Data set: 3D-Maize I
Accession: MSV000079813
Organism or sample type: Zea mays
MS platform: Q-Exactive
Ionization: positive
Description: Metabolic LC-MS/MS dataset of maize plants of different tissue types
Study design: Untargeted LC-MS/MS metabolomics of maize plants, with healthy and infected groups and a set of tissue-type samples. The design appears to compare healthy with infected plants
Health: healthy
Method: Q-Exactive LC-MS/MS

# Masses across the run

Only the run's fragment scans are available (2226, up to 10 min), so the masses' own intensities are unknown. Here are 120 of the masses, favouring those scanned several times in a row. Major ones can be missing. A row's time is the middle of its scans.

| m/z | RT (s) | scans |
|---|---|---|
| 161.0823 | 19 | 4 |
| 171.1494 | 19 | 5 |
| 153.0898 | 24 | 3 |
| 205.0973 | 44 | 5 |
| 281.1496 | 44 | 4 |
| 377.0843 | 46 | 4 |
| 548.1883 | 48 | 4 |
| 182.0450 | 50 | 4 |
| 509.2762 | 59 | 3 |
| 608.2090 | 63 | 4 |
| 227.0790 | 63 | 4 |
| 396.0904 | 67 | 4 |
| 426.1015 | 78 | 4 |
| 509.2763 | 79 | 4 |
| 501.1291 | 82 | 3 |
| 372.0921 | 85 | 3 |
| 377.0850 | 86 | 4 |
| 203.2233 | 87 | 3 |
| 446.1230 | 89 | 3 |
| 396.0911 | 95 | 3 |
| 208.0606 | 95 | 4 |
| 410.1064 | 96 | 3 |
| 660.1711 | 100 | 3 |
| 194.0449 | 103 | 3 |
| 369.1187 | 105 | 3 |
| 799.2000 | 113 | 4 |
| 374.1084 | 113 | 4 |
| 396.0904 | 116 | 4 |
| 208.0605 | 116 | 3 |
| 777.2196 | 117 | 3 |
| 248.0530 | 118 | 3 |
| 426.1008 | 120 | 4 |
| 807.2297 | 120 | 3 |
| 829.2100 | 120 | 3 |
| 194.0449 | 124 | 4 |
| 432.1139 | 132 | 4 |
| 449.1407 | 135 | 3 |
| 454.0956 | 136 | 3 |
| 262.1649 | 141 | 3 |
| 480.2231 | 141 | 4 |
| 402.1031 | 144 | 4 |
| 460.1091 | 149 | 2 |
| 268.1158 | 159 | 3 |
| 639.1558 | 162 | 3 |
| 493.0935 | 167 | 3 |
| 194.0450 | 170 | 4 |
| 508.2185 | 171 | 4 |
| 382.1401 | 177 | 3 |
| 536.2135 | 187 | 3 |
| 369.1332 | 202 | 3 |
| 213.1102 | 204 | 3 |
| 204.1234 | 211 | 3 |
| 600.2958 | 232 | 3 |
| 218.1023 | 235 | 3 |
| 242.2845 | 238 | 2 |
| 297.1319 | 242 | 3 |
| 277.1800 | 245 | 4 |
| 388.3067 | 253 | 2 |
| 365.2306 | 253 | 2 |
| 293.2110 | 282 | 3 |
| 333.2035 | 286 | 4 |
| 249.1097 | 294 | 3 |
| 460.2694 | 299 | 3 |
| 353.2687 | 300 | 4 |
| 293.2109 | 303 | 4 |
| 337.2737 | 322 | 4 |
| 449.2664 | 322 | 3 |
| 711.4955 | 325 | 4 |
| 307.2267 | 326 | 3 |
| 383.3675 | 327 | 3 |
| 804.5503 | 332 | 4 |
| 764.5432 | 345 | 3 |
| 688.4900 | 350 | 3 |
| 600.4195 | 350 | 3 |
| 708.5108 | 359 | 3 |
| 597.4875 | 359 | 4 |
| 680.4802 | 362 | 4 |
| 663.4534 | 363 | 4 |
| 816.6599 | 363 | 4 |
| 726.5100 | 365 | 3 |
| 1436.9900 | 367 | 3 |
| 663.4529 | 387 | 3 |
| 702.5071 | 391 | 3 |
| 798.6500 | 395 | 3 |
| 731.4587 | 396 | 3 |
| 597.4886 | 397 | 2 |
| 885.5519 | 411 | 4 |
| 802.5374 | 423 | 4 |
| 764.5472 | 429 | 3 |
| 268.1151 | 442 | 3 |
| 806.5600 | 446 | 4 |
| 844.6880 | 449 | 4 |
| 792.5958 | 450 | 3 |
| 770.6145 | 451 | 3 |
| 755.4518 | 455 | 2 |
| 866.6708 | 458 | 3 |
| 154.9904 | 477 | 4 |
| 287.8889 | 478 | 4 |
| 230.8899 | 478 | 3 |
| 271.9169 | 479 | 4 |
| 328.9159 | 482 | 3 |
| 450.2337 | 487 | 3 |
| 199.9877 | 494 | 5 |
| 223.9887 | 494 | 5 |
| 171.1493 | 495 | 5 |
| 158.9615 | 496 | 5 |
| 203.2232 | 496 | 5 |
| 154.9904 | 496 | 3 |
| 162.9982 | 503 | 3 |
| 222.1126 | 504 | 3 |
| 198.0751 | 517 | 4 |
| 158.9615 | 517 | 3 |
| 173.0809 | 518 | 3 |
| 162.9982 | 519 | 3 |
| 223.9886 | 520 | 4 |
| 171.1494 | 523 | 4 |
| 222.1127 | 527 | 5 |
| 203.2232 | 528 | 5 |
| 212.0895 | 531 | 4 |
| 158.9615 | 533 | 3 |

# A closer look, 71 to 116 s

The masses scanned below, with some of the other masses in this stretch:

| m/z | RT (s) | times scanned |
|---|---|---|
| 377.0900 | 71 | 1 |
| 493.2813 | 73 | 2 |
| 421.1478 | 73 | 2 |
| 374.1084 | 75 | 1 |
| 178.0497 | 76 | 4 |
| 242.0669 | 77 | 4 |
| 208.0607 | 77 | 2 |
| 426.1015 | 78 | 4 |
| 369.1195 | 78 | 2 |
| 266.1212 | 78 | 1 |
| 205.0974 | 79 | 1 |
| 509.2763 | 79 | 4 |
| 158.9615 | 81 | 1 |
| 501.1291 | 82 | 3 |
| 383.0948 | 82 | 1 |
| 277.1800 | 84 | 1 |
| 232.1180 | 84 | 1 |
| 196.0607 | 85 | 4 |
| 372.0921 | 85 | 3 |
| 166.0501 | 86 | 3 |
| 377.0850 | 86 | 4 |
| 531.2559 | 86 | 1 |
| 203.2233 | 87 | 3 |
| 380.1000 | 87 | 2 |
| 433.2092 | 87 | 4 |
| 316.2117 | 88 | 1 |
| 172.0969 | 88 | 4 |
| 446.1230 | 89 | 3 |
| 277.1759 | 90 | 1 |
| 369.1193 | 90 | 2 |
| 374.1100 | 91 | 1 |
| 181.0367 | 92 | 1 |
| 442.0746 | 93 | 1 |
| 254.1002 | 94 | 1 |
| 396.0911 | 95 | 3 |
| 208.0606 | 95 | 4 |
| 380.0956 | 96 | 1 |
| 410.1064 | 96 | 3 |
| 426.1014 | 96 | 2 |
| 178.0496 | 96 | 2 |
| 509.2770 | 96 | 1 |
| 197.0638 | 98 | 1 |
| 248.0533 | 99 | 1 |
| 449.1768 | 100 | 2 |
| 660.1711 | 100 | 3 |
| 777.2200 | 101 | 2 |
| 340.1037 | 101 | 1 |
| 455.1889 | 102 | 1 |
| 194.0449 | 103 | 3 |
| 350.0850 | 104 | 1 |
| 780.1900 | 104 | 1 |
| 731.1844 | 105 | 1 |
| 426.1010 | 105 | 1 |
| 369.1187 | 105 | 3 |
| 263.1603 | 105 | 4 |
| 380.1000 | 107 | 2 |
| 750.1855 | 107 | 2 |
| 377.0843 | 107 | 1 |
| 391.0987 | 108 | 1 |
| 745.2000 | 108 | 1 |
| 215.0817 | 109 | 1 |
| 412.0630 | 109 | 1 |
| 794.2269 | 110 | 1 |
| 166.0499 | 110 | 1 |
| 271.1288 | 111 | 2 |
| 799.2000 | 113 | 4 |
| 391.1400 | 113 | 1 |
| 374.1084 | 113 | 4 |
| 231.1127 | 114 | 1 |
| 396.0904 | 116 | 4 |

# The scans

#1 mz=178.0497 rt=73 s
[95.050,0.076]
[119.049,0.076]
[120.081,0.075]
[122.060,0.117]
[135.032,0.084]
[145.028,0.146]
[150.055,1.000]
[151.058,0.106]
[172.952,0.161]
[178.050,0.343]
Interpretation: C9H8NO3+; most likely C9H7NO3 as [M+H]+. No structure assigned. Confidence 0.80.
Peaks:
  178.050 C9H8NO3+ precursor
  150.055 C8H8NO2+ loss of CO
  122.060 C7H8NO+ loss of C2O2
  119.049 C8H7O+ loss of CHNO2
  95.050 C6H7O+ loss of C3HNO2
Ranked candidates for C9H7NO3 [M+H]+:
  0.18 5-Methoxyisatin, COc1ccc2c(c1)C(=O)C(=O)N2
  0.82 none of these

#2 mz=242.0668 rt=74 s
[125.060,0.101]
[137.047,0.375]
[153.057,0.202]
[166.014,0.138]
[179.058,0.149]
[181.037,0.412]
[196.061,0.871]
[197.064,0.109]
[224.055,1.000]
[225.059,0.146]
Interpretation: The ion is C10H12NO6+. Confidence 1.00.
Peaks:
  224.055 C10H10NO5+ loss of H2O
  196.061 C9H10NO4+ loss of CH2O2
  181.037 C8H7NO4+•
  179.058 C9H9NO3+•
  166.014 C7H4NO4+ loss of C3H8O2
  137.047 C7H7NO2+•
  125.060 C7H9O2+ loss of C3H3NO4

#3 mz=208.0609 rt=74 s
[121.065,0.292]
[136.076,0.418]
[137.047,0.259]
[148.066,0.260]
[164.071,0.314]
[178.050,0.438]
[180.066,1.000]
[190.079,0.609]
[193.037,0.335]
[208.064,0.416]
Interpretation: Tentative composition C10H10NO4+. Confidence 0.63.
Peaks:
  193.037 C9H7NO4+•
  180.066 C9H10NO3+ loss of CO
  178.050 C9H8NO3+ loss of CH2O
  164.071 C9H10NO2+ loss of CO2
  137.047 C7H7NO2+•
  136.076 C8H10NO+ loss of C2O3
  121.065 C8H9O+ loss of C2HNO3

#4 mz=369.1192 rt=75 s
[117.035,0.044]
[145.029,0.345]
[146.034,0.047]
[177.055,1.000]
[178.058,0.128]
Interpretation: No confident formula. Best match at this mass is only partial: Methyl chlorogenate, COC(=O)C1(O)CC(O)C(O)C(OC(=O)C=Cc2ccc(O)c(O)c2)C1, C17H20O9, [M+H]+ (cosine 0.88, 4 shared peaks).

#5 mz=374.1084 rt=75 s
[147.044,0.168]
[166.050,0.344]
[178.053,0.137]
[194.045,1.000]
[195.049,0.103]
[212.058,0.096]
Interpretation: Tentatively DIMBOA + O-Hex, COc1ccc2c(c1)OC(OC1OC(CO)C(O)C(O)C1O)C(=O)N2O or a related isomer (C15H19NO10, [M+H]+). A better scan would help confirm this. Confidence 0.67.
Peaks:
  194.045 C9H8NO4+ loss of C6H12O6
  166.050 C8H8NO3+
  147.044 C9H7O2+

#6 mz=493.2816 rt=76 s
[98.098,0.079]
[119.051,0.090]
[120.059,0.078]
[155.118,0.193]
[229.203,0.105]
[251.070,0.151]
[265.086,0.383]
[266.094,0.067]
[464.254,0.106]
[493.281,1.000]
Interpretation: Tentatively O=C1C2c3cc(ccc3OC2c2ccc(O)cc2)C2CC(O)=NCCCN1CCCCNCCCN2 or a related isomer (C28H36N4O4, [M+H]+). A better scan would help confirm this. Confidence 0.51.
Peaks:
  493.281 C28H37N4O4+ precursor
  266.094 C15H12N3O2+
  251.070 C16H11O3+
  229.203 C11H25N4O+
  155.118 C8H15N2O+
Ranked candidates for C28H36N4O4 [M+H]+:
  0.30 O=C1C2c3cc(ccc3OC2c2ccc(O)cc2)C2CC(O)=NCCCN1CCCCNCCCN2
  0.07 O=C1CC2NCCCCNCCCN(CCCN1)C(=O)C1c3cc2ccc3OC1c1ccc(O)cc1
  0.06 O=C1CC2NCCCNCCCCN(CCCN1)C(=O)C=Cc1ccc(O)c(c1)Oc1ccc2cc1
  0.05 O=C1CC2NCCCNCCCCN(CCCN1)C(=O)C1c3c(cccc32)OC1c1ccc(O)cc1
  0.52 none of these

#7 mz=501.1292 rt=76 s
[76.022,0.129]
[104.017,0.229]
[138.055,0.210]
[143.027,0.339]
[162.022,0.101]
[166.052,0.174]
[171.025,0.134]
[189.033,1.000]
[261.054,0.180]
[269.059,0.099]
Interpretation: Tentative composition C19H25N4O10S+. Confidence 0.64.
Peaks:
  189.033 C6H9N2O3S+
  171.025 C2H7N2O7+
  162.022 C5H8NO3S+
  143.027 C5H7N2OS+
  138.055 C7H8NO2+
  104.017 C3H6NOS+
  76.022 C2H6NS+

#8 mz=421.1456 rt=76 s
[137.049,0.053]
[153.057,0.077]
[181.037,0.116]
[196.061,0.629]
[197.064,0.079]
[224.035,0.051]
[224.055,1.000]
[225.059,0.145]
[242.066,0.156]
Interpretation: Likely COc1ccc2c(c1OC)OC(OC1OC(CO)C(O)C(O)C1O)C(=O)N2O or a close isomer (C16H21NO11, [M+NH4]+). Confidence 0.72.
Peaks:
  242.066 C10H12NO6+ loss of C6H13NO5
  224.055 C10H10NO5+ loss of C6H15NO6
  196.061 C9H10NO4+
  181.037 C8H7NO4+•

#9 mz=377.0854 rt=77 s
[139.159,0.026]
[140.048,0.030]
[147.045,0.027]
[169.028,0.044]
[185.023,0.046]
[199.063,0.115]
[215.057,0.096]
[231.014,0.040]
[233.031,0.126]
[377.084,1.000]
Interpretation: Tentatively Chlorogenic Acid, O=C(C=Cc1ccc(O)c(O)c1)OC1CC(O)(C(=O)O)CC(O)C1O (C16H18O9, [M+Na]+).

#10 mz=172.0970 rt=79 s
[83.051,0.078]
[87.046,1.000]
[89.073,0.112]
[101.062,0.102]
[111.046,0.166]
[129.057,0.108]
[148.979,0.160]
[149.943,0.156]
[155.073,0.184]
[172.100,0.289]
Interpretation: The ion is C8H14NO3+. A better scan would help confirm this. Much of the strong signal is not assigned to this ion.

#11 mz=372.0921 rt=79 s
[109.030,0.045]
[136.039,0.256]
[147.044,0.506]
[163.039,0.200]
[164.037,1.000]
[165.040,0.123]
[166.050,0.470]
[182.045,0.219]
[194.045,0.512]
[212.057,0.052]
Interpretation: Tentative composition C15H18NO10+. Confidence 0.51.
Peaks:
  212.057 C9H10NO5+ loss of C6H8O5
  194.045 C9H8NO4+ loss of C6H10O6
  182.045 C8H8NO4+ loss of C7H10O6
  166.050 C8H8NO3+
  163.039 C9H7O3+
  147.044 C9H7O2+
  136.039 C7H6NO2+
  109.030 C6H5O2+

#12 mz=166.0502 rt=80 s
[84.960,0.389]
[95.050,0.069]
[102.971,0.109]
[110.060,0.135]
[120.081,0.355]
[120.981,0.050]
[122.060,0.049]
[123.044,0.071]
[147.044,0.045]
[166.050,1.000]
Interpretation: The ion is C8H8NO3+. A better scan would help confirm this.

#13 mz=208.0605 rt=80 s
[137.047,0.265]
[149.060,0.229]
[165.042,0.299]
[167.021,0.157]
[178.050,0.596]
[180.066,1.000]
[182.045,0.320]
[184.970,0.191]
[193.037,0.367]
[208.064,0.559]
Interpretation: Precursor loses CO to 180.066, CH2O to 178.050. Tentative formulas, best first: C10H10NO4+, score 0.96. If C10H10NO4+: assigned ions: 182.045 C8H8NO4+, 180.066 C9H10NO3+, 178.050 C9H8NO3+, 149.060 C9H9O2+. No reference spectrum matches.

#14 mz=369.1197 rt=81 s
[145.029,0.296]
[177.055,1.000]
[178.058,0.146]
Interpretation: No confident formula. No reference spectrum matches.

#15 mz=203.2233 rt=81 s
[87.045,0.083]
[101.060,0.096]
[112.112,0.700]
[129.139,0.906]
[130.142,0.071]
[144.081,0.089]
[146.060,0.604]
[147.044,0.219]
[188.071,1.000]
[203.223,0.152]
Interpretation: [M+H]+ of C10H26N4, probably Spermine, NCCCNCCCCNCCCN. Much of the strong signal is not assigned to this ion.

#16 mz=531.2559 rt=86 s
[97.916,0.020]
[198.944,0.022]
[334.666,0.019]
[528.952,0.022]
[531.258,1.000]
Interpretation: The ion is C28H36N4NaO5+. Another ion of the same compound would help confirm this.

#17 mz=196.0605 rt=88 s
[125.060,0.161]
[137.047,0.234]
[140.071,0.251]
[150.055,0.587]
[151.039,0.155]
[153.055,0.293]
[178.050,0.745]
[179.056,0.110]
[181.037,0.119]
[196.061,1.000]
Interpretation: The ion is C9H10NO4+. Confidence 1.00.
Peaks:
  196.061 C9H10NO4+ precursor
  181.037 C8H7NO4+•
  178.050 C9H8NO3+ loss of H2O
  153.055 C8H9O3+ loss of HNCO
  151.039 C8H7O3+ loss of CH3NO
  150.055 C8H8NO2+ loss of CH2O2
  140.071 C7H10NO2+ loss of C2O2
  137.047 C7H7NO2+•
  125.060 C7H9O2+ loss of C2HNO2

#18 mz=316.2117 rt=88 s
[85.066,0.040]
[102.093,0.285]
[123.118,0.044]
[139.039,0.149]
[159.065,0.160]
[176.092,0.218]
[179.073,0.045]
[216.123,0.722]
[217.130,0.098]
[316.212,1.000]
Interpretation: Tentatively COC(=O)CCC(=O)OCCN1C(C)(C)CC(O)CC1(C)C or a related isomer (C16H29NO5, [M+H]+). A better scan would help confirm this. Confidence 0.52.
Peaks:
  316.212 C16H30NO5+ precursor
  216.123 C10H18NO4+ loss of C6H12O
  176.092 C7H14NO4+ loss of C9H16O
  159.065 C7H11O4+ loss of C9H19NO
  139.039 C7H7O3+
  85.066 C5H9O+
Ranked candidates for C16H29NO5 [M+H]+:
  0.29 COC(=O)CCC(=O)OCCN1C(C)(C)CC(O)CC1(C)C
  0.06 C=C(CC(=O)OC)OOCCN1C(C)(C)CC(O)CC1(C)C
  0.04 COC(=O)CCC(=O)OCCN1C(C)(C)CCC(O)C1(C)C
  0.03 COC(=O)CCC(=O)OC1CC(C)(C)N(CCO)C(C)(C)C1 (in silico)
  0.58 none of these

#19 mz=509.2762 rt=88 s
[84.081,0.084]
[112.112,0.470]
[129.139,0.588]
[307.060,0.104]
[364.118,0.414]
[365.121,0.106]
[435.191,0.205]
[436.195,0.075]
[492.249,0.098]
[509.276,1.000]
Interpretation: C28H37N4O5+; most likely C28H36N4O5 as [M+H]+. No structure assigned. Confidence 0.97.
Peaks:
  509.276 C28H37N4O5+ precursor
  492.249 C28H34N3O5+ loss of NH3
  435.191 C25H27N2O5+ loss of C3H10N2
  129.139 C7H17N2+
  112.112 C7H14N+
  84.081 C5H10N+

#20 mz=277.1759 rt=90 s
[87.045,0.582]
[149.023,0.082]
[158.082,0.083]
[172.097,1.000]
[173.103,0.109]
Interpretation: Tentative composition C12H25N2O5+. Confidence 0.90.
Peaks:
  172.097 C8H14NO3+ loss of C4H11NO2
  158.082 C7H12NO3+ loss of C5H13NO2
  149.023 C8H5O3+
  87.045 C4H7O2+ loss of C8H18N2O3

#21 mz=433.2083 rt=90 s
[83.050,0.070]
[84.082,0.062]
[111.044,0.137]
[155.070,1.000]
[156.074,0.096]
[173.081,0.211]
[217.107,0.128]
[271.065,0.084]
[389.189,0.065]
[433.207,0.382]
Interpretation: Tentatively 1,4,7,14,17,20-hexaoxacyclohexacosane-8,13,21,26-tetrone, O=C1CCCCC(=O)OCCOCCOC(=O)CCCCC(=O)OCCOCCO1 (C20H32O10, [M+H]+). Confidence 0.64.
Peaks:
  433.207 C20H33O10+ precursor
  217.107 C10H17O5+
  173.081 C8H13O4+
  155.070 C8H11O3+
  111.044 C6H7O2+
Ranked candidates for C20H32O10 [M+H]+:
  0.64 1,4,7,14,17,20-hexaoxacyclohexacosane-8,13,21,26-tetrone, O=C1CCCCC(=O)OCCOCCOC(=O)CCCCC(=O)OCCOCCO1
  0.36 none of these

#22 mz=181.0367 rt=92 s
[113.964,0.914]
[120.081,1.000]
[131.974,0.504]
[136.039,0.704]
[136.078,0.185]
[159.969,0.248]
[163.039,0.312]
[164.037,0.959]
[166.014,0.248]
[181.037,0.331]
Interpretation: No confident formula. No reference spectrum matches.

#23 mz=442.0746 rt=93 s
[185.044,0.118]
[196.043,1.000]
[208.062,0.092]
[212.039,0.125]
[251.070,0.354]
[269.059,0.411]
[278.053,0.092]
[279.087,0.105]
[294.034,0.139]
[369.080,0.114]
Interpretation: The ion is C16H21KNO11+. Another ion of the same compound would help confirm this.

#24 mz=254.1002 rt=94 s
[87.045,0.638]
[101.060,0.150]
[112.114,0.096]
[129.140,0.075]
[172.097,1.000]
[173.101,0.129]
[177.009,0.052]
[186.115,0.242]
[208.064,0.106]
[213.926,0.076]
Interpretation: C10H17NNaO5+; most likely C10H17NO5 as [M+Na]+. No structure assigned. A better scan would help confirm this. Confidence 0.71.
Peaks:
  172.097 C8H14NO3+ loss of C2H3NaO2
  101.060 C5H9O2+ loss of C5H8NNaO3
  87.045 C4H7O2+ loss of C6H10NNaO3
Ranked candidates for C10H17NO5 [M+Na]+:
  0.29 2-[acetyl(2-acetyloxyethyl)amino]ethyl acetate, CC(=O)OCCN(CCOC(C)=O)C(C)=O
  0.71 none of these

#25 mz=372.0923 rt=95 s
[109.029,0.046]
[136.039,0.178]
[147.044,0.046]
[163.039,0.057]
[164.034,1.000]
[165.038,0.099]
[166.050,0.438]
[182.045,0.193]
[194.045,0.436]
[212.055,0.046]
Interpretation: Tentative composition C15H18NO10+. Confidence 0.51.
Peaks:
  212.055 C9H10NO5+ loss of C6H8O5
  194.045 C9H8NO4+ loss of C6H10O6
  182.045 C8H8NO4+ loss of C7H10O6
  166.050 C8H8NO3+
  164.034 C8H6NO3+
  163.039 C9H7O3+
  147.044 C9H7O2+
  136.039 C7H6NO2+
  109.029 C6H5O2+

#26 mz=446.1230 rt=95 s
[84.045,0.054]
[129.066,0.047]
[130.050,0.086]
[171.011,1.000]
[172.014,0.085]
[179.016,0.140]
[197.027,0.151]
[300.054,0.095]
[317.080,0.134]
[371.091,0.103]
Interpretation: C17H24N3O9S+; most likely C17H23N3O9S as [M+H]+. No structure assigned. Confidence 1.00.
Peaks:
  371.091 C15H19N2O7S+ loss of C2H5NO2
  317.080 C12H17N2O6S+ loss of C5H7NO3
  300.054 C12H14NO6S+ loss of C5H10N2O3
  197.027 C9H9O3S+
  179.016 C9H7O2S+
  171.011 C7H7O3S+
  130.050 C5H8NO3+
  129.066 C5H9N2O2+
  84.045 C4H6NO+
Ranked candidates for C17H23N3O9S [M+H]+:
  0.07 COc1cc(O)cc(SCC(NC(=O)CCC(N)C(=O)O)C(=O)NCC(=O)O)c1O
  0.04 Cc1c(O)cc(O)c(O)c1SCC(NC(=O)CCC(N)C(=O)O)C(=O)NCC(=O)O (in silico)
  0.04 Cc1cc(O)c(O)c(O)c1SCC(NC(=O)CCC(N)C(=O)O)C(=O)NCC(=O)O (in silico)
  0.03 Cc1c(SCC(NC(=O)CCC(N)C(=O)O)C(=O)NCC(=O)O)cc(O)c(O)c1O (in silico)
  0.82 none of these

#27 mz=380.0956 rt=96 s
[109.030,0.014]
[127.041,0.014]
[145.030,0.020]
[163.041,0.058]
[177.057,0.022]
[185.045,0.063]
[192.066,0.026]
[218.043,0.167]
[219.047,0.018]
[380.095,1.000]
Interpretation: Tentatively HMBOA + O-Hex, COc1ccc2c(c1)OC(OC1OC(CO)C(O)C(O)C1O)C(=O)N2 or a related isomer (C15H19NO9, [M+Na]+). A better scan would help confirm this. Confidence 0.66.
Peaks:
  380.095 C15H19NNaO9+ precursor
  218.043 C9H9NNaO4+ loss of C6H10O5
  192.066 C10H10NO3+ loss of C5H9NaO6
  185.045 C8H9O5+ loss of C7H10NNaO4

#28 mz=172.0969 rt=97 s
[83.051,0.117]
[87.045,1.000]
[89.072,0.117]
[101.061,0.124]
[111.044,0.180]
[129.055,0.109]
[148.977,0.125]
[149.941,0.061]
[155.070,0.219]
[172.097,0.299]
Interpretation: Tentative composition C8H14NO3+. A better scan would help confirm this. Confidence 0.78.
Peaks:
  172.097 C8H14NO3+ precursor
  155.070 C8H11O3+ loss of NH3
  129.055 C6H9O3+ loss of C2H5N
  111.044 C6H7O2+ loss of C2H7NO
  87.045 C4H7O2+ loss of C4H7NO

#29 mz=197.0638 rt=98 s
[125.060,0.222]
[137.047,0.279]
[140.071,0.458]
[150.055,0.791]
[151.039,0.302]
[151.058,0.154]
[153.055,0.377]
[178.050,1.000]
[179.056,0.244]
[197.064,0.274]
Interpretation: C9H10NO4+; most likely C9H9NO4 as [M+H]+. No structure assigned. What was isolated is the M+1 isotope of that ion. Confidence 0.86.

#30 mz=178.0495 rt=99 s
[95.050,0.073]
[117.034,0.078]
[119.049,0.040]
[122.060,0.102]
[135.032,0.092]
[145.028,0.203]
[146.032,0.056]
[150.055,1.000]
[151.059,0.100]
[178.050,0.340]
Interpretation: C9H8NO3+; most likely C9H7NO3 as [M+H]+. No structure assigned. Confidence 0.81.
Peaks:
  178.050 C9H8NO3+ precursor
  150.055 C8H8NO2+ loss of CO
  122.060 C7H8NO+ loss of C2O2
  119.049 C8H7O+ loss of CHNO2
  117.034 C8H5O+ loss of CH3NO2
  95.050 C6H7O+ loss of C3HNO2
Ranked candidates for C9H7NO3 [M+H]+:
  0.18 5-Methoxyisatin, COc1ccc2c(c1)C(=O)C(=O)N2
  0.82 none of these

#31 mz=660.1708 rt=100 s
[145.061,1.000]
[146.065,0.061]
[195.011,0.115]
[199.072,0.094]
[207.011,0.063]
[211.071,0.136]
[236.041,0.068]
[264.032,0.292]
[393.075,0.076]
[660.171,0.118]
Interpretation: C26H34N3O15S+; most likely C26H33N3O15S as [M+H]+. No structure assigned. Confidence 0.88.
Peaks:
  660.171 C26H34N3O15S+ precursor
  393.075 C17H17N2O7S+
  236.041 C7H10NO8+
  211.071 C9H11N2O4+
  207.011 C10H7O3S+
  199.072 C8H11N2O4+
  195.011 C9H7O3S+
  145.061 C5H9N2O3+

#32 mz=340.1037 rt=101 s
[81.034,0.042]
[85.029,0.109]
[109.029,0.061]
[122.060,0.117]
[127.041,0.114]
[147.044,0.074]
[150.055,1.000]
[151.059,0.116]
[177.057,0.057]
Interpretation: Low-mass fragments fit 122.060 C7H8NO+, 109.029 C6H5O2+, 85.029 C4H5O2+. No confident formula. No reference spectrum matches.

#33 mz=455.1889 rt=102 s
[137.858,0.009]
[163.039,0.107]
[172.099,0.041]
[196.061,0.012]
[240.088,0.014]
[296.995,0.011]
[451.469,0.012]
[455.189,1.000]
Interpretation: Tentatively 1,4,7,14,17,20-hexaoxacyclohexacosane-8,13,21,26-tetrone, O=C1CCCCC(=O)OCCOCCOC(=O)CCCCC(=O)OCCOCCO1 (C20H32O10, [M+Na]+). Confidence 0.69. Class: Carboxylic acids and derivatives. Another ion of the same compound would help confirm this.
Peaks:
  455.189 C20H32NaO10+ precursor
  163.039 C9H7O3+

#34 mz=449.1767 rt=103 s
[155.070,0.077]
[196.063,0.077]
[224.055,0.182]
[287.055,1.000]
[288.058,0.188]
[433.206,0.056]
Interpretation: Tentative composition C18H29N2O11+. Confidence 0.68.
Peaks:
  287.055 C15H11O6+
  224.055 C10H10NO5+
  155.070 C8H11O3+

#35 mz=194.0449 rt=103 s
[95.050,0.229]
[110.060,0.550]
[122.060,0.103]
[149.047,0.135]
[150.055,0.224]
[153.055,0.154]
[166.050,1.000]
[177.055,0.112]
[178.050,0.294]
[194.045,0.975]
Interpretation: The ion is C9H8NO4+. Confidence 1.00.
Peaks:
  194.045 C9H8NO4+ precursor
  166.050 C8H8NO3+ loss of CO
  150.055 C8H8NO2+ loss of CO2
  149.047 C8H7NO2+•
  122.060 C7H8NO+ loss of C2O3
  110.060 C6H8NO+ loss of C3O3
  95.050 C6H7O+ loss of C3HNO3

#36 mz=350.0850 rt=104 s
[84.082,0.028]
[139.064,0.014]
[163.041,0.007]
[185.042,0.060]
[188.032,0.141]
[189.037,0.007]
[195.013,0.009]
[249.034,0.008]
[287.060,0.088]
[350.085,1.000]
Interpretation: C14H17NNaO8+; most likely C14H17NO8 as [M+Na]+. No structure assigned. Another ion of the same compound would help confirm this. Confidence 0.90.
Peaks:
  350.085 C14H17NNaO8+ precursor
  188.032 C8H7NNaO3+ loss of C6H10O5
  185.042 C6H10NaO5+ loss of C8H7NO3

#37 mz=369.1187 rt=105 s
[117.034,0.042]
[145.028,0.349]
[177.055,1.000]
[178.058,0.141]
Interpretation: No confident formula. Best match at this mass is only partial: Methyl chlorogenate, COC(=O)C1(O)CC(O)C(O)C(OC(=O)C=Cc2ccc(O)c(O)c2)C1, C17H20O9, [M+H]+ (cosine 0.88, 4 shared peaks).

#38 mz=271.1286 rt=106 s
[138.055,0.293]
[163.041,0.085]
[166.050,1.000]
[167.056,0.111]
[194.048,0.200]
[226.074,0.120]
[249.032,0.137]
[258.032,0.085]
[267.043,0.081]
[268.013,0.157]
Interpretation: Tentative composition C12H19N2O5+. Confidence 0.54.
Peaks:
  166.050 C8H8NO3+ loss of C4H11NO2
  138.055 C7H8NO2+ loss of C5H11NO3

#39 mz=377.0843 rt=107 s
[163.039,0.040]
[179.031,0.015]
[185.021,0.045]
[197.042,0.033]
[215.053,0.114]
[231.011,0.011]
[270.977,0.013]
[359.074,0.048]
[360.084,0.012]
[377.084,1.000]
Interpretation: [M+Na]+ of Chlorogenic Acid (C16H18O9); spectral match. c1cc(O)c(O)cc1C=CC(=O)OC1CC(O)(C(=O)O)CC(O)C1O The isomer Cryptochlorogenic acid (O=C(C=Cc1ccc(O)c(O)c1)OC1C(O)CC(O)(C(=O)O)CC1O) fits about as well.
Peaks:
  377.084 C16H18NaO9+ precursor
  359.074 C16H16NaO8+ loss of H2O
  215.053 C7H12NaO6+ loss of C9H6O3
  197.042 C7H10NaO5+ loss of C9H8O4
  185.021 C9H6NaO3+ loss of C7H12O6
  179.031 C7H8NaO4+ loss of C9H10O5
  163.039 C9H7O3+

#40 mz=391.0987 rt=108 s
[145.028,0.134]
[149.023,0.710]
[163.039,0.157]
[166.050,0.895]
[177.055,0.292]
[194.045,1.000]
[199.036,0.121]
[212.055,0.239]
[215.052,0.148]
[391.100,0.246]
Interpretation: The ion is C17H20NaO9+. Much of the strong signal is not assigned to this ion.

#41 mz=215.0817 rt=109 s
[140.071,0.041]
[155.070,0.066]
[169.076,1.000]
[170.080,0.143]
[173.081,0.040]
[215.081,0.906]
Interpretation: C12H11N2O2+; most likely C12H10N2O2 as [M+H]+. No structure assigned. Confidence 0.92.
Peaks:
  215.081 C12H11N2O2+ precursor
  169.076 C11H9N2+ loss of CH2O2

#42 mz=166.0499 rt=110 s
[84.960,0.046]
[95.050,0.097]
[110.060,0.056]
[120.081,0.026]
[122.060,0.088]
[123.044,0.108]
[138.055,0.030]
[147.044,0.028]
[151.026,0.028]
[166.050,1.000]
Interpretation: The ion is C8H8NO3+. Possibly formed in the source. Confidence 1.00.
Peaks:
  166.050 C8H8NO3+ precursor
  151.026 C7H5NO3+•
  138.055 C7H8NO2+ loss of CO
  123.044 C7H7O2+ loss of HNCO
  122.060 C7H8NO+ loss of CO2
  110.060 C6H8NO+ loss of C2O2
  95.050 C6H7O+ loss of C2HNO2

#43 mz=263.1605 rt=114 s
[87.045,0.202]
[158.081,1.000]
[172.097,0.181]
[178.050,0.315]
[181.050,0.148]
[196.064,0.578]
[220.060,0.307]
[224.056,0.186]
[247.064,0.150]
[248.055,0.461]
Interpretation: Precursor loses C3H9NO2 to 172.097. Low-mass fragments fit 172.097 C8H14NO3+, 87.045 C4H7O2+. No confident formula. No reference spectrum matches.

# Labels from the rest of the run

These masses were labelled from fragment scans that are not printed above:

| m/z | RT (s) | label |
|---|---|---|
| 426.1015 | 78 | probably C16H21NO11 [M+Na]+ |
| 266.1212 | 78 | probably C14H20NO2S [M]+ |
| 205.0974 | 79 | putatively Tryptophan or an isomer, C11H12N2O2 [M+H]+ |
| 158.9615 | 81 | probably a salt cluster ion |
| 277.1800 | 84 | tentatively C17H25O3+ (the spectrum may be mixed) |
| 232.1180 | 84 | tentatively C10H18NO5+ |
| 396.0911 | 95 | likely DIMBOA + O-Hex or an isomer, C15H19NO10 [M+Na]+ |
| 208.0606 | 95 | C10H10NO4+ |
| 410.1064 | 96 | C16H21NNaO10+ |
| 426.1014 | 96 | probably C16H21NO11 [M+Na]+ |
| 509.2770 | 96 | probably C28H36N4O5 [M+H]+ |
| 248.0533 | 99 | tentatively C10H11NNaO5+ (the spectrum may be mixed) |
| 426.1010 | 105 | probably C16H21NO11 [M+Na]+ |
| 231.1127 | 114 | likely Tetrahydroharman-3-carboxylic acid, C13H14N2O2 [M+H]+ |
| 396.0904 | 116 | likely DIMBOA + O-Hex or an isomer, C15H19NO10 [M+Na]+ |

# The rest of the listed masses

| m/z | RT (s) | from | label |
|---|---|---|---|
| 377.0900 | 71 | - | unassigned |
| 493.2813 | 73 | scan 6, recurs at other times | tentatively O=C1C2c3cc(ccc3OC2c2ccc(O)cc2)C2CC(O)=NCCCN1CCCCNCCCN2 or an isomer, C28H36N4O4 [M+H]+ (perhaps background, or a peak's tail) |
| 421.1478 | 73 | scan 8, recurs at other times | likely COc1ccc2c(c1OC)OC(OC1OC(CO)C(O)C(O)C1O)C(=O)N2O or an isomer, C16H21NO11 [M+NH4]+ (perhaps background, or a peak's tail) |
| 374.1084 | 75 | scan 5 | tentatively DIMBOA + O-Hex or an isomer, C15H19NO10 [M+H]+ |
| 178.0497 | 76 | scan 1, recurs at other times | probably C9H7NO3 [M+H]+ (perhaps background, or a peak's tail) |
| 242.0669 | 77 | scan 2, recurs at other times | C10H12NO6+ (perhaps background, or a peak's tail) |
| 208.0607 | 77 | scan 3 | tentatively C10H10NO4+ |
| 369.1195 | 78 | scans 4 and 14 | unassigned |
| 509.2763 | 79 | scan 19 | probably C28H36N4O5 [M+H]+ |
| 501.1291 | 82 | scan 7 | tentatively C19H25N4O10S+ |
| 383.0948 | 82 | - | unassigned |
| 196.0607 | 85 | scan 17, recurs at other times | C9H10NO4+ (perhaps background, or a peak's tail) |
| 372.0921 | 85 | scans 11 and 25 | tentatively C15H18NO10+ |
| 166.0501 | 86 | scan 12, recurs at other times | probably C8H8NO3+ (perhaps background, or a peak's tail) |
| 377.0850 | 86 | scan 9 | tentatively Chlorogenic Acid, C16H18O9 [M+Na]+ |
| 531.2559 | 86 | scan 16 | probably C28H36N4NaO5+ |
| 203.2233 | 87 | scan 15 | likely Spermine, C10H26N4 [M+H]+ (the spectrum may be mixed) |
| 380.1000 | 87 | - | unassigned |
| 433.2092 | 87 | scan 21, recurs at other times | tentatively 1,4,7,14,17,20-hexaoxacyclohexacosane-8,13,21,26-tetrone, C20H32O10 [M+H]+, usually a lab contaminant (perhaps background, or a peak's tail) |
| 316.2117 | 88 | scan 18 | tentatively COC(=O)CCC(=O)OCCN1C(C)(C)CC(O)CC1(C)C or an isomer, C16H29NO5 [M+H]+, usually a lab contaminant |
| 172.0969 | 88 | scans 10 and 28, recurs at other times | probably C8H14NO3+ (the spectrum may be mixed) (perhaps background, or a peak's tail) |
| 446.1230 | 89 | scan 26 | probably C17H23N3O9S [M+H]+ |
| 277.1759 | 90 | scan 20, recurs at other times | tentatively C12H25N2O5+ (perhaps background, or a peak's tail) |
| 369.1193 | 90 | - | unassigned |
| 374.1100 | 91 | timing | probably [M+H]+ of the molecule that gives 396.0911 (likely DIMBOA + O-Hex or an isomer) |
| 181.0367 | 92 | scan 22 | unassigned |
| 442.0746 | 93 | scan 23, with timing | probably [M+K]+ of the molecule that gives 426.1014 (C16H21NO11) |
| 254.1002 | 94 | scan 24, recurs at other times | probably C10H17NO5 [M+Na]+ (perhaps background, or a peak's tail) |
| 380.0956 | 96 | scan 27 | tentatively HMBOA + O-Hex or an isomer, C15H19NO9 [M+Na]+ |
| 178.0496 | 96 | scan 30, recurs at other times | probably C9H7NO3 [M+H]+ (perhaps background, or a peak's tail) |
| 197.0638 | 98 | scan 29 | perhaps an isotope peak of C9H10NO4+ |
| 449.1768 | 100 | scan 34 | tentatively C18H29N2O11+ |
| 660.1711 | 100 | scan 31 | probably C26H33N3O15S [M+H]+ |
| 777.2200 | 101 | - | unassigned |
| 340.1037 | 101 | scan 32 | unassigned |
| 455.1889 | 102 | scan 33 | tentatively 1,4,7,14,17,20-hexaoxacyclohexacosane-8,13,21,26-tetrone, C20H32O10 [M+Na]+, usually a lab contaminant |
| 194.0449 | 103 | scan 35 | C9H8NO4+ |
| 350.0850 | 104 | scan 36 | probably C14H17NO8 [M+Na]+ |
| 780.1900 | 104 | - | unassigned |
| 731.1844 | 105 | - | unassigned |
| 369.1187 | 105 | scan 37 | unassigned |
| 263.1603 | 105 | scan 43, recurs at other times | unassigned (perhaps background, or a peak's tail) |
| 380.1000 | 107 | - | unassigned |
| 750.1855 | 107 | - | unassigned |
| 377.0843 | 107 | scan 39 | putatively Chlorogenic Acid or an isomer, C16H18O9 [M+Na]+ |
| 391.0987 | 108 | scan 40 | probably C17H20NaO9+ (the spectrum may be mixed) |
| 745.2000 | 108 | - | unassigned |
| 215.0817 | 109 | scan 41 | probably C12H10N2O2 [M+H]+ |
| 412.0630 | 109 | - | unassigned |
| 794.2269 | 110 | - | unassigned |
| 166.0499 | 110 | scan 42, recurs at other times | C8H8NO3+ (perhaps background, or a peak's tail) |
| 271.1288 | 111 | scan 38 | tentatively C12H19N2O5+ |
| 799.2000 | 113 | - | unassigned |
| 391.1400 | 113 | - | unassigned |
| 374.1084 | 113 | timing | probably [M+H]+ of the molecule that gives 396.0904 (likely DIMBOA + O-Hex or an isomer) |

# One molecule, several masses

- At 95 s, 2 masses probably come from one molecule, likely DIMBOA + O-Hex or an isomer (C15H19NO10): 396.0911 [M+Na]+ and 374.1100 [M+H]+.
- At 96 s, 2 masses probably come from one molecule, C16H21NO11: 426.1014 [M+Na]+ and 442.0746 [M+K]+.
- At 116 s, 2 masses probably come from one molecule, likely DIMBOA + O-Hex or an isomer (C15H19NO10): 396.0904 [M+Na]+ and 374.1084 [M+H]+.